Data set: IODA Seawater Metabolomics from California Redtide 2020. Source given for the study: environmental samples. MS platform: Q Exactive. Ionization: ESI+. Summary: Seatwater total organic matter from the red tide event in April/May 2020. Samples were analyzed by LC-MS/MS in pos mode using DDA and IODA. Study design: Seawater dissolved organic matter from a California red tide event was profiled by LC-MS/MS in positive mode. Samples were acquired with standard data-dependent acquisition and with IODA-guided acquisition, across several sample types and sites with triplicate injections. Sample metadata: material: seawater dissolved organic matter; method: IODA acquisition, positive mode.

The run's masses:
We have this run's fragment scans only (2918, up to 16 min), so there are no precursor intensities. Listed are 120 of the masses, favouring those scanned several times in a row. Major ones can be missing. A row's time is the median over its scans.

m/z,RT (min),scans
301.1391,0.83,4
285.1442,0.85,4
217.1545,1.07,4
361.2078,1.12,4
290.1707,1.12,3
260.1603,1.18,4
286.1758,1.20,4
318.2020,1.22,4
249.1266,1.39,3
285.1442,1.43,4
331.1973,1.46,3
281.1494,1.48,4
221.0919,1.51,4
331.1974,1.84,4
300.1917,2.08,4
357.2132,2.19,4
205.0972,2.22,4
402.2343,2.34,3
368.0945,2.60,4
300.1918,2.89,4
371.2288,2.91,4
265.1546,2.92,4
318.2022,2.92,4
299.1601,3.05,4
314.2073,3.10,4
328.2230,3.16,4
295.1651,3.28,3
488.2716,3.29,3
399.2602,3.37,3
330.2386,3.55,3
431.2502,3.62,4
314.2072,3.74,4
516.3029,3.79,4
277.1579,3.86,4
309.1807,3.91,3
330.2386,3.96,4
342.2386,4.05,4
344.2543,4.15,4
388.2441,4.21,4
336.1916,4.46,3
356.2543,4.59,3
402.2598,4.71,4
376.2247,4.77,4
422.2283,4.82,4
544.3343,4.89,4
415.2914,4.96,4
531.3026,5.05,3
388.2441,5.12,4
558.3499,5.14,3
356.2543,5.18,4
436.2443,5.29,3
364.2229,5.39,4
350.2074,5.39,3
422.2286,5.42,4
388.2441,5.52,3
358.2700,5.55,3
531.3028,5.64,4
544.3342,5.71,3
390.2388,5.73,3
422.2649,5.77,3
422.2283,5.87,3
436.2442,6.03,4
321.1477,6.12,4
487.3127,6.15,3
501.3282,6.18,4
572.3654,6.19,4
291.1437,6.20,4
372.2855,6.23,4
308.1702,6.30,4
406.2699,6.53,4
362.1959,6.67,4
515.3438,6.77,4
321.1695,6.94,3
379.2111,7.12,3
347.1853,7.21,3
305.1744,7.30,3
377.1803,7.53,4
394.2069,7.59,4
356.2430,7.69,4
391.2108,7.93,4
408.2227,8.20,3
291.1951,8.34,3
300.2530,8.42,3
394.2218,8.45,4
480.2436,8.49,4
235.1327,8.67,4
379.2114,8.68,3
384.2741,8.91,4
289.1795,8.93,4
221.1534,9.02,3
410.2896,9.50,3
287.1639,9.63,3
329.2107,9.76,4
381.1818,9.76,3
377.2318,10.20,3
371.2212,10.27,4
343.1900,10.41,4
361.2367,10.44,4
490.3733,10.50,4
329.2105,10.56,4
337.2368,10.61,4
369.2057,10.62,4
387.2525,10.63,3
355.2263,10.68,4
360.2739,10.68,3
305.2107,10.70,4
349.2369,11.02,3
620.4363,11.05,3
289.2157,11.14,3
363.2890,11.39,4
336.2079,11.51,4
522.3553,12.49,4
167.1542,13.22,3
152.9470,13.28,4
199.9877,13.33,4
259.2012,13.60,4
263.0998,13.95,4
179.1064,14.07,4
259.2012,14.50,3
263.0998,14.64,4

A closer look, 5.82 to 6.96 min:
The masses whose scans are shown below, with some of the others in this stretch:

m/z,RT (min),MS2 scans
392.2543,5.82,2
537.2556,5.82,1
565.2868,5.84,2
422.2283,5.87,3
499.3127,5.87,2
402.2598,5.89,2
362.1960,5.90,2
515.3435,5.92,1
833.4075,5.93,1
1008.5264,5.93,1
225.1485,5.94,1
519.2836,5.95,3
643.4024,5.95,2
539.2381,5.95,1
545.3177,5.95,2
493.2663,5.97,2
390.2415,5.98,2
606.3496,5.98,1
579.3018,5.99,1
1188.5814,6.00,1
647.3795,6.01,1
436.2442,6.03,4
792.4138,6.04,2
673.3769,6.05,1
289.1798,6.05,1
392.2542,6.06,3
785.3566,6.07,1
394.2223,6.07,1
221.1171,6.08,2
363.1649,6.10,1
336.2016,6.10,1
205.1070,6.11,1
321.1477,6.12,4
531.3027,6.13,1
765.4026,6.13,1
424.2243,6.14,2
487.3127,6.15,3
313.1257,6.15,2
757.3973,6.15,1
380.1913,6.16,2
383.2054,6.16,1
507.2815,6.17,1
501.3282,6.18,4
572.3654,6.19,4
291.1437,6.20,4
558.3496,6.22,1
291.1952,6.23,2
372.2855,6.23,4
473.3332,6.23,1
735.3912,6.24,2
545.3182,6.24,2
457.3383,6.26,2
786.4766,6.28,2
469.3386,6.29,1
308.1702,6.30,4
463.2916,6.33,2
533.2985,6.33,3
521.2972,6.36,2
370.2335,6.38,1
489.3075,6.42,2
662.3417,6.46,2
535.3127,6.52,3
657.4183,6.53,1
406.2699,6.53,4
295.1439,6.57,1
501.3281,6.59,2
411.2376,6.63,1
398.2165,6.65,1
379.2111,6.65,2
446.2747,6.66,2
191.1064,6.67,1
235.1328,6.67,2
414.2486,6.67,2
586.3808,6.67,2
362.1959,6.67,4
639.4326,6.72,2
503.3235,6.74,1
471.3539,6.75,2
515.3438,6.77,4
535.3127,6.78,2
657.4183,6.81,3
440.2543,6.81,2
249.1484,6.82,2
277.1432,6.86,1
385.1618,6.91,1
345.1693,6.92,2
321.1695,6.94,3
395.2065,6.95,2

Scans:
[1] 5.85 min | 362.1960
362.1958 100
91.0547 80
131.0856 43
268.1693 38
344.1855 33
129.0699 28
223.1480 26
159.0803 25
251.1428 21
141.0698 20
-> The ion is C20H28NO5+. (p = 1.00).
Peaks:
  m/z 91.0547 C7H7+
  m/z 129.0699 C10H9+
  m/z 131.0856 C10H11+
  m/z 141.0698 C11H9+
  m/z 159.0803 C11H11O+
  m/z 223.1480 C17H19+
  m/z 251.1428 C18H19O+
  m/z 268.1693 C18H22NO+
  m/z 344.1855 C20H26NO4+
  m/z 362.1958 C20H28NO5+ (precursor)

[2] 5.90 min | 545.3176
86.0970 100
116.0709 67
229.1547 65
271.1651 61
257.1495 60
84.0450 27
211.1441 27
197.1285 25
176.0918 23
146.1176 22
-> Ion C25H45N4O9+, likely [M+H]+ of C25H44N4O9; structure open. This scan alone may not settle the call. (p = 0.87).
Peaks:
  m/z 84.0450 C4H6NO+
  m/z 86.0970 C5H12N+
  m/z 116.0709 C5H10NO2+
  m/z 146.1176 C7H16NO2+
  m/z 176.0918 C7H14NO4+
  m/z 197.1285 C10H17N2O2+
  m/z 211.1441 C11H19N2O2+
  m/z 229.1547 C11H21N2O3+
  m/z 257.1495 C12H21N2O4+
  m/z 271.1651 C13H23N2O4+

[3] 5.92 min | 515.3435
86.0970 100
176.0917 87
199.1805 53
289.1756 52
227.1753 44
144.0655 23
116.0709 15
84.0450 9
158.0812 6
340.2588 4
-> Ion C25H47N4O7+, likely [M+H]+ of C25H46N4O7; structure open. (p = 0.82).
Peaks:
  m/z 84.0450 C4H6NO+
  m/z 86.0970 C5H12N+
  m/z 116.0709 C5H10NO2+
  m/z 144.0655 C6H10NO3+
  m/z 158.0812 C7H12NO3+
  m/z 176.0917 C7H14NO4+
  m/z 199.1805 C11H23N2O+
  m/z 227.1753 C12H23N2O2+
  m/z 289.1756 C13H25N2O5+
  m/z 340.2588 C18H34N3O3+

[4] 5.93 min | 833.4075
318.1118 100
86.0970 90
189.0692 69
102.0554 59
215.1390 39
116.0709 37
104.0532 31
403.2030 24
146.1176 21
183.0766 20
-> Fragments with one fitting formula: 146.1176 C7H16NO2+, 116.0709 C5H10NO2+, 102.0554 C4H8NO2+, 86.0970 C5H12N+. Often a marker: 86.0970 (leucine or isoleucine immonium); isomers are possible. No confident formula. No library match.

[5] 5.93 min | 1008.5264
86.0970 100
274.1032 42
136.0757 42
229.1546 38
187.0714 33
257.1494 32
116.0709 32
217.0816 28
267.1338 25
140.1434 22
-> Tentative composition C46H74N9O16+. (p = 0.51).
Peaks:
  m/z 86.0970 C5H12N+
  m/z 116.0709 C5H10NO2+
  m/z 136.0757 C8H10NO+
  m/z 140.1434 C9H18N+
  m/z 187.0714 C7H11N2O4+
  m/z 217.0816 C8H13N2O5+
  m/z 229.1546 C11H21N2O3+
  m/z 257.1494 C12H21N2O4+
  m/z 267.1338 C13H19N2O4+
  m/z 274.1032 C10H16N3O6+

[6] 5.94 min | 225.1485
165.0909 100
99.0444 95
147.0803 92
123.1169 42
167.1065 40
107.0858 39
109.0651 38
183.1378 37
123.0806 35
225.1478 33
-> The ion is C13H21O3+. (p = 1.00).
Peaks:
  m/z 99.0444 C5H7O2+
  m/z 107.0858 C8H11+
  m/z 109.0651 C7H9O+
  m/z 123.0806 C8H11O+
  m/z 123.1169 C9H15+
  m/z 147.0803 C10H11O+
  m/z 165.0909 C10H13O2+
  m/z 167.1065 C10H15O2+
  m/z 183.1378 C11H19O2+
  m/z 225.1478 C13H21O3+ (precursor)

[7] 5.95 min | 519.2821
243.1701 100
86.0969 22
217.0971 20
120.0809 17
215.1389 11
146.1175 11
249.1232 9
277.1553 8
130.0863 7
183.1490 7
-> Fragments with one fitting formula: 146.1175 C7H16NO2+, 130.0863 C6H12NO2+, 120.0809 C8H10N+, 86.0969 C5H12N+. Often a marker: 120.0809 (phenylalanine immonium), 86.0969 (leucine or isoleucine immonium); isomers are possible. Formula candidates: C29H40N2NaO5+, score 0.11. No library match.

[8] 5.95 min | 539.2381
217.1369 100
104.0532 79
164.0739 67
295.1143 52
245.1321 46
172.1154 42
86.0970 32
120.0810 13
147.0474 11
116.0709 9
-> Fragments with one fitting formula: 120.0810 C8H10N+, 116.0709 C5H10NO2+, 86.0970 C5H12N+. Often a marker: 86.0970 (leucine or isoleucine immonium); isomers are possible. Formula candidates: C21H39N4O10S+, score 0.10. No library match.

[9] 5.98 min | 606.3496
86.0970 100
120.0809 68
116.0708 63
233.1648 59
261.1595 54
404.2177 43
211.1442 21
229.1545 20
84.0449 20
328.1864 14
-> Ion C30H48N5O8+, likely [M+H]+ of C30H47N5O8; structure open. (p = 0.92).
Peaks:
  m/z 84.0449 C4H6NO+
  m/z 86.0970 C5H12N+
  m/z 116.0708 C5H10NO2+
  m/z 120.0809 C8H10N+
  m/z 211.1442 C11H19N2O2+
  m/z 229.1545 C11H21N2O3+
  m/z 233.1648 C14H21N2O+
  m/z 261.1595 C15H21N2O2+
  m/z 328.1864 C15H26N3O5+
  m/z 404.2177 C21H30N3O5+

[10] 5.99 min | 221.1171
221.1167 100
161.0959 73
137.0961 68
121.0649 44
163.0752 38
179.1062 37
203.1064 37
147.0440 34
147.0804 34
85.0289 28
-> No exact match. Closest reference: Eremofortin B, CC(C)=C1CC2(C)C(=CC1=O)C1OC1C(O)C2C ([M+H]+ 249.1485), shifted by -28.0313 (-C2H4). So [M+H]+ of C13H16O3. Treat the relationship as a lead only.
Peaks:
  m/z 121.0649 C8H9O+
  m/z 137.0961 C9H13O+
  m/z 147.0804 C10H11O+
  m/z 161.0959 C11H13O+
  m/z 163.0752 C10H11O2+
  m/z 179.1062 C11H15O2+
  m/z 203.1064 C13H15O2+
  m/z 221.1167 C13H17O3+ (precursor)

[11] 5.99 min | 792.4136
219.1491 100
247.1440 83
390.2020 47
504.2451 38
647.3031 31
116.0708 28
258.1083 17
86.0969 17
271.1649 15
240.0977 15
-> Ion C37H58N7O12+, likely [M+H]+ of C37H57N7O12; structure open. (p = 0.92).
Peaks:
  m/z 86.0969 C5H12N+
  m/z 116.0708 C5H10NO2+
  m/z 219.1491 C13H19N2O+
  m/z 240.0977 C10H14N3O4+
  m/z 247.1440 C14H19N2O2+
  m/z 258.1083 C10H16N3O5+
  m/z 271.1649 C13H23N2O4+
  m/z 390.2020 C20H28N3O5+
  m/z 647.3031 C30H43N6O10+

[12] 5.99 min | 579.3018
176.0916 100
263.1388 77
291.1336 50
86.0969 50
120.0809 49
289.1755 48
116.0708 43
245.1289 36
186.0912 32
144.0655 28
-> Fragments with one fitting formula: 144.0655 C6H10NO3+, 120.0809 C8H10N+, 116.0708 C5H10NO2+, 86.0969 C5H12N+. Often a marker: 120.0809 (phenylalanine immonium), 86.0969 (leucine or isoleucine immonium); isomers are possible. Formula candidates: C28H43N4O9+, score 0.20. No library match.

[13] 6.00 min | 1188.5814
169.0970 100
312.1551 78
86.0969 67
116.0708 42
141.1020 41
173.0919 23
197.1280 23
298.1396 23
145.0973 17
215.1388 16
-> Fragments with one fitting formula: 173.0919 C7H13N2O3+, 169.0970 C8H13N2O2+, 145.0973 C6H13N2O2+, 141.1020 C7H13N2O+, 116.0708 C5H10NO2+, 86.0969 C5H12N+. Often a marker: 86.0969 (leucine or isoleucine immonium); isomers are possible. No confident formula. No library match.

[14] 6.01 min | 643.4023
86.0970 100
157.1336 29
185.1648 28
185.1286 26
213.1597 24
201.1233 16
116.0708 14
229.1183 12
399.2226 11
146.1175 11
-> Ion C30H55N6O9+, likely [M+H]+ of C30H54N6O9; structure open. (p = 0.96).
Peaks:
  m/z 86.0970 C5H12N+
  m/z 116.0708 C5H10NO2+
  m/z 146.1175 C7H16NO2+
  m/z 157.1336 C8H17N2O+
  m/z 185.1286 C9H17N2O2+
  m/z 185.1648 C10H21N2O+
  m/z 201.1233 C9H17N2O3+
  m/z 213.1597 C11H21N2O2+
  m/z 229.1183 C10H17N2O4+

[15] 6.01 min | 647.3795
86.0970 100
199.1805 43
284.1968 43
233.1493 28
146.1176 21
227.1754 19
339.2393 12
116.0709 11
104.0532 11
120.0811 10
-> Fragments with one fitting formula: 146.1176 C7H16NO2+, 120.0811 C8H10N+, 116.0709 C5H10NO2+, 86.0970 C5H12N+. Often a marker: 86.0970 (leucine or isoleucine immonium); isomers are possible. Formula candidates: C37H51N4O6+, score 0.09. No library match.

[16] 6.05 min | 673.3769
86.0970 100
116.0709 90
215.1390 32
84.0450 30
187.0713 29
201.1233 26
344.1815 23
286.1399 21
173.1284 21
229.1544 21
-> Fragments with one fitting formula: 173.1284 C8H17N2O2+, 116.0709 C5H10NO2+, 86.0970 C5H12N+. Often a marker: 86.0970 (leucine or isoleucine immonium); isomers are possible. Formula candidates: C30H53N6O11+, score 0.11. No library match.

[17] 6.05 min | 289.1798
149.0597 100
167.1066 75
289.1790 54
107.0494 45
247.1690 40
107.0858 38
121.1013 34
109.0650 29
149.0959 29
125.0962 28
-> The ion is C18H25O3+. (p = 1.00).
Peaks:
  m/z 107.0494 C7H7O+
  m/z 107.0858 C8H11+
  m/z 109.0650 C7H9O+
  m/z 121.1013 C9H13+
  m/z 125.0962 C8H13O+
  m/z 149.0597 C9H9O2+
  m/z 149.0959 C10H13O+
  m/z 167.1066 C10H15O2+
  m/z 247.1690 C16H23O2+
  m/z 289.1790 C18H25O3+ (precursor)

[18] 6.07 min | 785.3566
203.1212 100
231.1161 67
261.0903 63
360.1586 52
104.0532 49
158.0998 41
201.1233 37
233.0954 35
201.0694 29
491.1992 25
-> Ion C35H57N6O10S2+, likely [M+H]+ of C35H56N6O10S2; structure open. (p = 0.98).
Peaks:
  m/z 104.0532 C4H10NS+
  m/z 158.0998 C8H16NS+
  m/z 201.1233 C9H17N2O3+
  m/z 203.1212 C9H19N2OS+
  m/z 360.1586 C15H26N3O5S+

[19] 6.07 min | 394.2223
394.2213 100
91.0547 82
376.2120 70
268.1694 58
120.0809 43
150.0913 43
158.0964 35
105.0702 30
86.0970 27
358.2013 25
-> Ion C21H32NO6+, likely [M+H]+ of C21H31NO6; structure open. (p = 0.91).
Peaks:
  m/z 86.0970 C5H12N+
  m/z 91.0547 C7H7+
  m/z 105.0702 C8H9+
  m/z 120.0809 C8H10N+
  m/z 150.0913 C9H12NO+
  m/z 158.0964 C11H12N+
  m/z 268.1694 C18H22NO+
  m/z 358.2013 C21H28NO4+
  m/z 376.2120 C21H30NO5+
  m/z 394.2213 C21H32NO6+ (precursor)

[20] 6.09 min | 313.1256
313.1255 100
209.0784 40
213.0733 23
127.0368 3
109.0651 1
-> [M+Na]+ of C13H22O7; best candidate, uncertain: COC(=O)CC(C)OC(=O)CC(C)OC(=O)CC(C)O. (p = 0.60).
Possible structures for C13H22O7 [M+Na]+ (probability):
  COC(=O)CC(C)OC(=O)CC(C)OC(=O)CC(C)O 60%
  none of these 40%
Peaks:
  m/z 127.0368 C4H8NaO3+
  m/z 209.0784 C9H14NaO4+
  m/z 213.0733 C8H14NaO5+
  m/z 313.1255 C13H22NaO7+ (precursor)

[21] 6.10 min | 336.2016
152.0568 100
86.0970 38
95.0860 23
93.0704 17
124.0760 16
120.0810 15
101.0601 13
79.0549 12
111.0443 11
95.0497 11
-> Fragments with one fitting formula: 124.0760 C7H10NO+, 120.0810 C8H10N+, 111.0443 C6H7O2+, 101.0601 C5H9O2+, 95.0860 C7H11+, 95.0497 C6H7O+, 93.0704 C7H9+. Often a marker: 120.0810 (phenylalanine immonium); isomers are possible. No confident formula. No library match.

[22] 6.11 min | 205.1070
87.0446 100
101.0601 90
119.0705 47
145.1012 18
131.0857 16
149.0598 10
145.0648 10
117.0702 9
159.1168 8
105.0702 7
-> Ion C9H17O5+, likely [M+H]+ of C9H16O5; structure open. (p = 0.94).
Peaks:
  m/z 87.0446 C4H7O2+
  m/z 101.0601 C5H9O2+
  m/z 105.0702 C8H9+
  m/z 119.0705 C5H11O3+

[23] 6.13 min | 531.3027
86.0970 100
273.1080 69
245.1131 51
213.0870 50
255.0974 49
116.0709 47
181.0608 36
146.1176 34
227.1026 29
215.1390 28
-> Ion C24H43N4O9+, likely [M+H]+ of C24H42N4O9; structure open. (p = 0.98).
Peaks:
  m/z 86.0970 C5H12N+
  m/z 116.0709 C5H10NO2+
  m/z 146.1176 C7H16NO2+
  m/z 181.0608 C8H9N2O3+
  m/z 213.0870 C9H13N2O4+
  m/z 215.1390 C10H19N2O3+
  m/z 227.1026 C10H15N2O4+
  m/z 245.1131 C10H17N2O5+
  m/z 255.0974 C11H15N2O5+
  m/z 273.1080 C11H17N2O6+

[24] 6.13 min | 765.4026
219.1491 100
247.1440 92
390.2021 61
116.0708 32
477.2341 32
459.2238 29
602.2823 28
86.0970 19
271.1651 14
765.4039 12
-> Ion C36H57N6O12+, likely [M+H]+ of C36H56N6O12; structure open. (p = 0.90).
Peaks:
  m/z 86.0970 C5H12N+
  m/z 116.0708 C5H10NO2+
  m/z 219.1491 C13H19N2O+
  m/z 247.1440 C14H19N2O2+
  m/z 271.1651 C13H23N2O4+
  m/z 390.2021 C20H28N3O5+
  m/z 602.2823 C29H40N5O9+
  m/z 765.4039 C36H57N6O12+ (precursor)

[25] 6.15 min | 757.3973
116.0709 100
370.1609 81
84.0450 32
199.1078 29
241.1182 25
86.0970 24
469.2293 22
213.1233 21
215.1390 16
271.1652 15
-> Fragments with one fitting formula: 116.0709 C5H10NO2+, 86.0970 C5H12N+, 84.0450 C4H6NO+. Often a marker: 86.0970 (leucine or isoleucine immonium), 84.0450 (glutamate or glutamine fragment); isomers are possible. No confident formula. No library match.

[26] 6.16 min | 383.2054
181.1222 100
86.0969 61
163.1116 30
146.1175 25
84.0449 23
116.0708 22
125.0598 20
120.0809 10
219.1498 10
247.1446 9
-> Fragments with one fitting formula: 163.1116 C11H15O+, 146.1175 C7H16NO2+, 125.0598 C7H9O2+, 120.0809 C8H10N+, 116.0708 C5H10NO2+, 86.0969 C5H12N+, 84.0449 C4H6NO+. Often a marker: 86.0969 (leucine or isoleucine immonium), 84.0449 (glutamate or glutamine fragment); isomers are possible. No confident formula. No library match.

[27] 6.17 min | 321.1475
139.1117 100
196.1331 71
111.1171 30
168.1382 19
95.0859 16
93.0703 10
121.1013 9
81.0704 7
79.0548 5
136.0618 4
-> Tentative composition C13H25N2O5S+. (p = 0.70).
Possible structures for C13H24N2O5S [M+H]+ (probability):
  CCCCCCC=CC(=O)NCC(=O)NCCS(=O)(=O)O (in silico) 14%
  none of these 86%
Peaks:
  m/z 79.0548 C6H7+
  m/z 81.0704 C6H9+
  m/z 93.0703 C7H9+
  m/z 95.0859 C7H11+
  m/z 111.1171 C8H15+
  m/z 121.1013 C9H13+
  m/z 139.1117 C9H15O+
  m/z 168.1382 C10H18NO+
  m/z 196.1331 C11H18NO2+

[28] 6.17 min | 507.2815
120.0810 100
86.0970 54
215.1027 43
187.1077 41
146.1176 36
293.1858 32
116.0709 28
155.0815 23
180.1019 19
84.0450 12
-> Tentative composition C25H39N4O7+. The call may need more than this one scan. (p = 0.61).
Peaks:
  m/z 84.0450 C4H6NO+
  m/z 86.0970 C5H12N+
  m/z 116.0709 C5H10NO2+
  m/z 120.0810 C8H10N+
  m/z 146.1176 C7H16NO2+
  m/z 155.0815 C7H11N2O2+
  m/z 180.1019 C10H14NO2+
  m/z 187.1077 C8H15N2O3+
  m/z 215.1027 C9H15N2O4+
  m/z 293.1858 C16H25N2O3+

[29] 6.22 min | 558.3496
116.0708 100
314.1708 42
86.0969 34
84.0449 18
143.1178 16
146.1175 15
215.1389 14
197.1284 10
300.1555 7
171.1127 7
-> Ion C26H48N5O8+, likely [M+H]+ of C26H47N5O8; structure open. (p = 0.82).
Peaks:
  m/z 84.0449 C4H6NO+
  m/z 86.0969 C5H12N+
  m/z 116.0708 C5H10NO2+
  m/z 143.1178 C7H15N2O+
  m/z 146.1175 C7H16NO2+
  m/z 171.1127 C8H15N2O2+
  m/z 197.1284 C10H17N2O2+
  m/z 215.1389 C10H19N2O3+
  m/z 300.1555 C13H22N3O5+
  m/z 314.1708 C14H24N3O5+

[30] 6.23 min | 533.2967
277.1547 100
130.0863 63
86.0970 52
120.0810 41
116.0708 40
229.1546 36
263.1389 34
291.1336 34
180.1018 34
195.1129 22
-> Formula candidates: C27H41N4O7+, score 0.51. Top candidate: [M+H]+ of C27H40N4O7. Under C27H41N4O7+: fragments: 291.1336 C15H19N2O4+, 277.1547 C15H21N2O3+, 263.1389 C14H19N2O3+, 229.1546 C11H21N2O3+, 195.1129 C10H15N2O2+, 180.1018 C10H14NO2+, 130.0863 C6H12NO2+, 120.0810 C8H10N+, 116.0708 C5H10NO2+, 86.0970 C5H12N+. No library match.

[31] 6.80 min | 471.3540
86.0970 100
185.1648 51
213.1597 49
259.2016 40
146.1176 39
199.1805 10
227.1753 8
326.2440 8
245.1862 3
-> Ion C24H47N4O5+, likely [M+H]+ of C24H46N4O5; structure open. (p = 0.95).
Peaks:
  m/z 86.0970 C5H12N+
  m/z 146.1176 C7H16NO2+
  m/z 185.1648 C10H21N2O+
  m/z 199.1805 C11H23N2O+
  m/z 213.1597 C11H21N2O2+
  m/z 227.1753 C12H23N2O2+
  m/z 259.2016 C13H27N2O3+
  m/z 326.2440 C17H32N3O3+

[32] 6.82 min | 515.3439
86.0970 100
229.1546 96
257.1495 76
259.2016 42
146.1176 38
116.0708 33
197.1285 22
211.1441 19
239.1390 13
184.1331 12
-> Ion C25H47N4O7+, likely [M+H]+ of C25H46N4O7; structure open. (p = 0.98).
Peaks:
  m/z 86.0970 C5H12N+
  m/z 116.0708 C5H10NO2+
  m/z 146.1176 C7H16NO2+
  m/z 184.1331 C10H18NO2+
  m/z 197.1285 C10H17N2O2+
  m/z 211.1441 C11H19N2O2+
  m/z 229.1546 C11H21N2O3+
  m/z 239.1390 C12H19N2O3+
  m/z 257.1495 C12H21N2O4+
  m/z 259.2016 C13H27N2O3+

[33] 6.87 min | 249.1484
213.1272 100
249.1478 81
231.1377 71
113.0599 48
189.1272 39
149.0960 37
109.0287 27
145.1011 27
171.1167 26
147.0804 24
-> Ion C15H21O3+, likely [M+H]+ of C15H20O3; structure open. (p = 0.72).
Peaks:
  m/z 109.0287 C6H5O2+
  m/z 113.0599 C6H9O2+
  m/z 145.1011 C11H13+
  m/z 147.0804 C10H11O+
  m/z 149.0960 C10H13O+
  m/z 171.1167 C13H15+
  m/z 189.1272 C13H17O+
  m/z 213.1272 C15H17O+
  m/z 231.1377 C15H19O2+
  m/z 249.1478 C15H21O3+ (precursor)

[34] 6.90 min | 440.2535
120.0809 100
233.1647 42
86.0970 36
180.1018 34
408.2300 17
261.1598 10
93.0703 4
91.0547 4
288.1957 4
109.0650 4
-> [M+H]+ of C25H33N3O4; a weak lead is COC(=O)C(Cc1ccccc1)NC(=O)C(CC(C)C)NC(=O)C(N)Cc1ccccc1 or something close to it. (p = 0.52).
Possible structures for C25H33N3O4 [M+H]+ (probability):
  COC(=O)C(Cc1ccccc1)NC(=O)C(CC(C)C)NC(=O)C(N)Cc1ccccc1 24%
  COC(=O)C(Cc1ccccc1)NC(=O)C(Cc1ccccc1)NC(=O)C(N)CC(C)C (in silico) 6%
  none of these 70%
Peaks:
  m/z 86.0970 C5H12N+
  m/z 120.0809 C8H10N+
  m/z 180.1018 C10H14NO2+
  m/z 233.1647 C14H21N2O+
  m/z 261.1598 C15H21N2O2+

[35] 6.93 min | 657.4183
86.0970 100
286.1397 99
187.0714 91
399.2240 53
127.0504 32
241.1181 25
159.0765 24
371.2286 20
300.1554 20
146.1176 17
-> Ion C31H57N6O9+, likely [M+H]+ of C31H56N6O9; structure open. (p = 0.98).
Peaks:
  m/z 86.0970 C5H12N+
  m/z 127.0504 C5H7N2O2+
  m/z 146.1176 C7H16NO2+
  m/z 159.0765 C6H11N2O3+
  m/z 187.0714 C7H11N2O4+
  m/z 241.1181 C11H17N2O4+
  m/z 286.1397 C12H20N3O5+
  m/z 300.1554 C13H22N3O5+
  m/z 399.2240 C18H31N4O6+

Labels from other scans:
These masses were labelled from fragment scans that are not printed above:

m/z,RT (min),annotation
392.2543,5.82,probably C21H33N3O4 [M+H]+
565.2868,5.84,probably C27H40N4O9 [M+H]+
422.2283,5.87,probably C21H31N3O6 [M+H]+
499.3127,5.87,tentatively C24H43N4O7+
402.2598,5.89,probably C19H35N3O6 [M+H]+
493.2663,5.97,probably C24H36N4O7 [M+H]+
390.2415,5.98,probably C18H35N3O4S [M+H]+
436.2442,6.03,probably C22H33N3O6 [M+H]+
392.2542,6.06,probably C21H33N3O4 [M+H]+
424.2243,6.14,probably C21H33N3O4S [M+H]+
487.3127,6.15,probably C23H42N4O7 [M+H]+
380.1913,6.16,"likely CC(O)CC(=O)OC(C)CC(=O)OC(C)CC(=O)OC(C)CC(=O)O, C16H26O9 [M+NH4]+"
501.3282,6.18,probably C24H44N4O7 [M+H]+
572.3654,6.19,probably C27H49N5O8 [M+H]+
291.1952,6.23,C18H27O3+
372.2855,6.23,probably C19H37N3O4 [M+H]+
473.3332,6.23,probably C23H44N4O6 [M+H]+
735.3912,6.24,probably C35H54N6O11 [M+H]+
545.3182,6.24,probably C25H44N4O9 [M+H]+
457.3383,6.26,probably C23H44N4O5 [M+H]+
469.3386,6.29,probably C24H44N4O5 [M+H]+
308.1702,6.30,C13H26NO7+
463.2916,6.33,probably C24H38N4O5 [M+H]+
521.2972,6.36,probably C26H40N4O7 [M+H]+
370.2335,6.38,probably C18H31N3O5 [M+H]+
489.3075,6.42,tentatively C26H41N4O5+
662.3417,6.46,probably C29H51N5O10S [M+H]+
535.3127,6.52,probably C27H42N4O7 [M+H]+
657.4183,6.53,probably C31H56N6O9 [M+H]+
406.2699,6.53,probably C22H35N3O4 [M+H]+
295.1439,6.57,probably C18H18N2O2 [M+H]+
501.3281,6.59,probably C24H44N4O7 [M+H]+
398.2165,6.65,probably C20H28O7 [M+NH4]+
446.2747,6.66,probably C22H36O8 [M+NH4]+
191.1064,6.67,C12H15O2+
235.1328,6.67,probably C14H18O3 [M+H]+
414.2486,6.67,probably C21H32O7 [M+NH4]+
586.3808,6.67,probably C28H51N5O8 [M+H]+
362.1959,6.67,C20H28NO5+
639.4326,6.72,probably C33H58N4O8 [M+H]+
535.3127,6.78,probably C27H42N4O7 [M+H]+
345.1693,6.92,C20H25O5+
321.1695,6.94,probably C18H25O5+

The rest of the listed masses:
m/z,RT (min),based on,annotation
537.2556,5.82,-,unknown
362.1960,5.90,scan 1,C20H28NO5+
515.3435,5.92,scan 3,probably C25H46N4O7 [M+H]+
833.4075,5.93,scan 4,unknown
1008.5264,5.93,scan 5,tentatively C46H74N9O16+
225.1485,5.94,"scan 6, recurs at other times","C13H21O3+ (perhaps background, or a peak's tail)"
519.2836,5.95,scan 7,unknown
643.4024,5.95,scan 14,probably C30H54N6O9 [M+H]+
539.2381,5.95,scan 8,unknown
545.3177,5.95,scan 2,probably C25H44N4O9 [M+H]+
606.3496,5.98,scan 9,probably C30H47N5O8 [M+H]+
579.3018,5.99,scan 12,unknown
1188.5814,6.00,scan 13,unknown
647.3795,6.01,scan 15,unknown
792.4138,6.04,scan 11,probably C37H57N7O12 [M+H]+
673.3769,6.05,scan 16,unknown
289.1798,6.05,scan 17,C18H25O3+
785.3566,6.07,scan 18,probably C35H56N6O10S2 [M+H]+
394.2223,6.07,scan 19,probably C21H31NO6 [M+H]+
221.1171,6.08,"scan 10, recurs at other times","probably C13H16O3 [M+H]+ (perhaps background, or a peak's tail)"
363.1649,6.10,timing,probably [M+H]+ of the molecule that gives 380.1913 (C16H26O9)
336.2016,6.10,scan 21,unknown
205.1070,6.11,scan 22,probably C9H16O5 [M+H]+
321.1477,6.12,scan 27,tentatively C13H25N2O5S+
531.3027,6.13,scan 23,probably C24H42N4O9 [M+H]+
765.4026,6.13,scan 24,probably C36H56N6O12 [M+H]+
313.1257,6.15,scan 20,"tentatively COC(=O)CC(C)OC(=O)CC(C)OC(=O)CC(C)O, C13H22O7 [M+Na]+"
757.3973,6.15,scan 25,unknown
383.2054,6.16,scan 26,unknown
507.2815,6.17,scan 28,tentatively C25H39N4O7+
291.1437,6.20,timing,probably [M+H]+ of the molecule that gives 313.1257 (tentatively COC(=O)CC(C)OC(=O)CC(C)OC(=O)CC(C)O)
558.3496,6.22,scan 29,probably C26H47N5O8 [M+H]+
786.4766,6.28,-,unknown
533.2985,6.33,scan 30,unknown
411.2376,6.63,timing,probably [M+H-H2O]+ of the molecule that gives 446.2747 (C22H36O8)
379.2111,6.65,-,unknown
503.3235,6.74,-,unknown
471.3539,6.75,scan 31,probably C24H46N4O5 [M+H]+
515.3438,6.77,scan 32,probably C25H46N4O7 [M+H]+
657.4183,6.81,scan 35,probably C31H56N6O9 [M+H]+
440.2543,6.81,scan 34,"tentatively COC(=O)C(Cc1ccccc1)NC(=O)C(CC(C)C)NC(=O)C(N)Cc1ccccc1 or an isomer, C25H33N3O4 [M+H]+"
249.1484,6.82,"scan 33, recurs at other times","probably C15H20O3 [M+H]+ (perhaps background, or a peak's tail)"
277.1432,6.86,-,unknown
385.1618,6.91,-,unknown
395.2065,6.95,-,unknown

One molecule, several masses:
- At 6.15 min, 2 masses probably come from one molecule, tentatively COC(=O)CC(C)OC(=O)CC(C)OC(=O)CC(C)O (C13H22O7): 313.1257 [M+Na]+ and 291.1437 [M+H]+.
- At 6.16 min, 2 masses probably come from one molecule, likely CC(O)CC(=O)OC(C)CC(=O)OC(C)CC(=O)OC(C)CC(=O)O (C16H26O9): 380.1913 [M+NH4]+ and 363.1649 [M+H]+.
- At 6.66 min, 2 masses probably come from one molecule, C22H36O8: 446.2747 [M+NH4]+ and 411.2376 [M+H-H2O]+.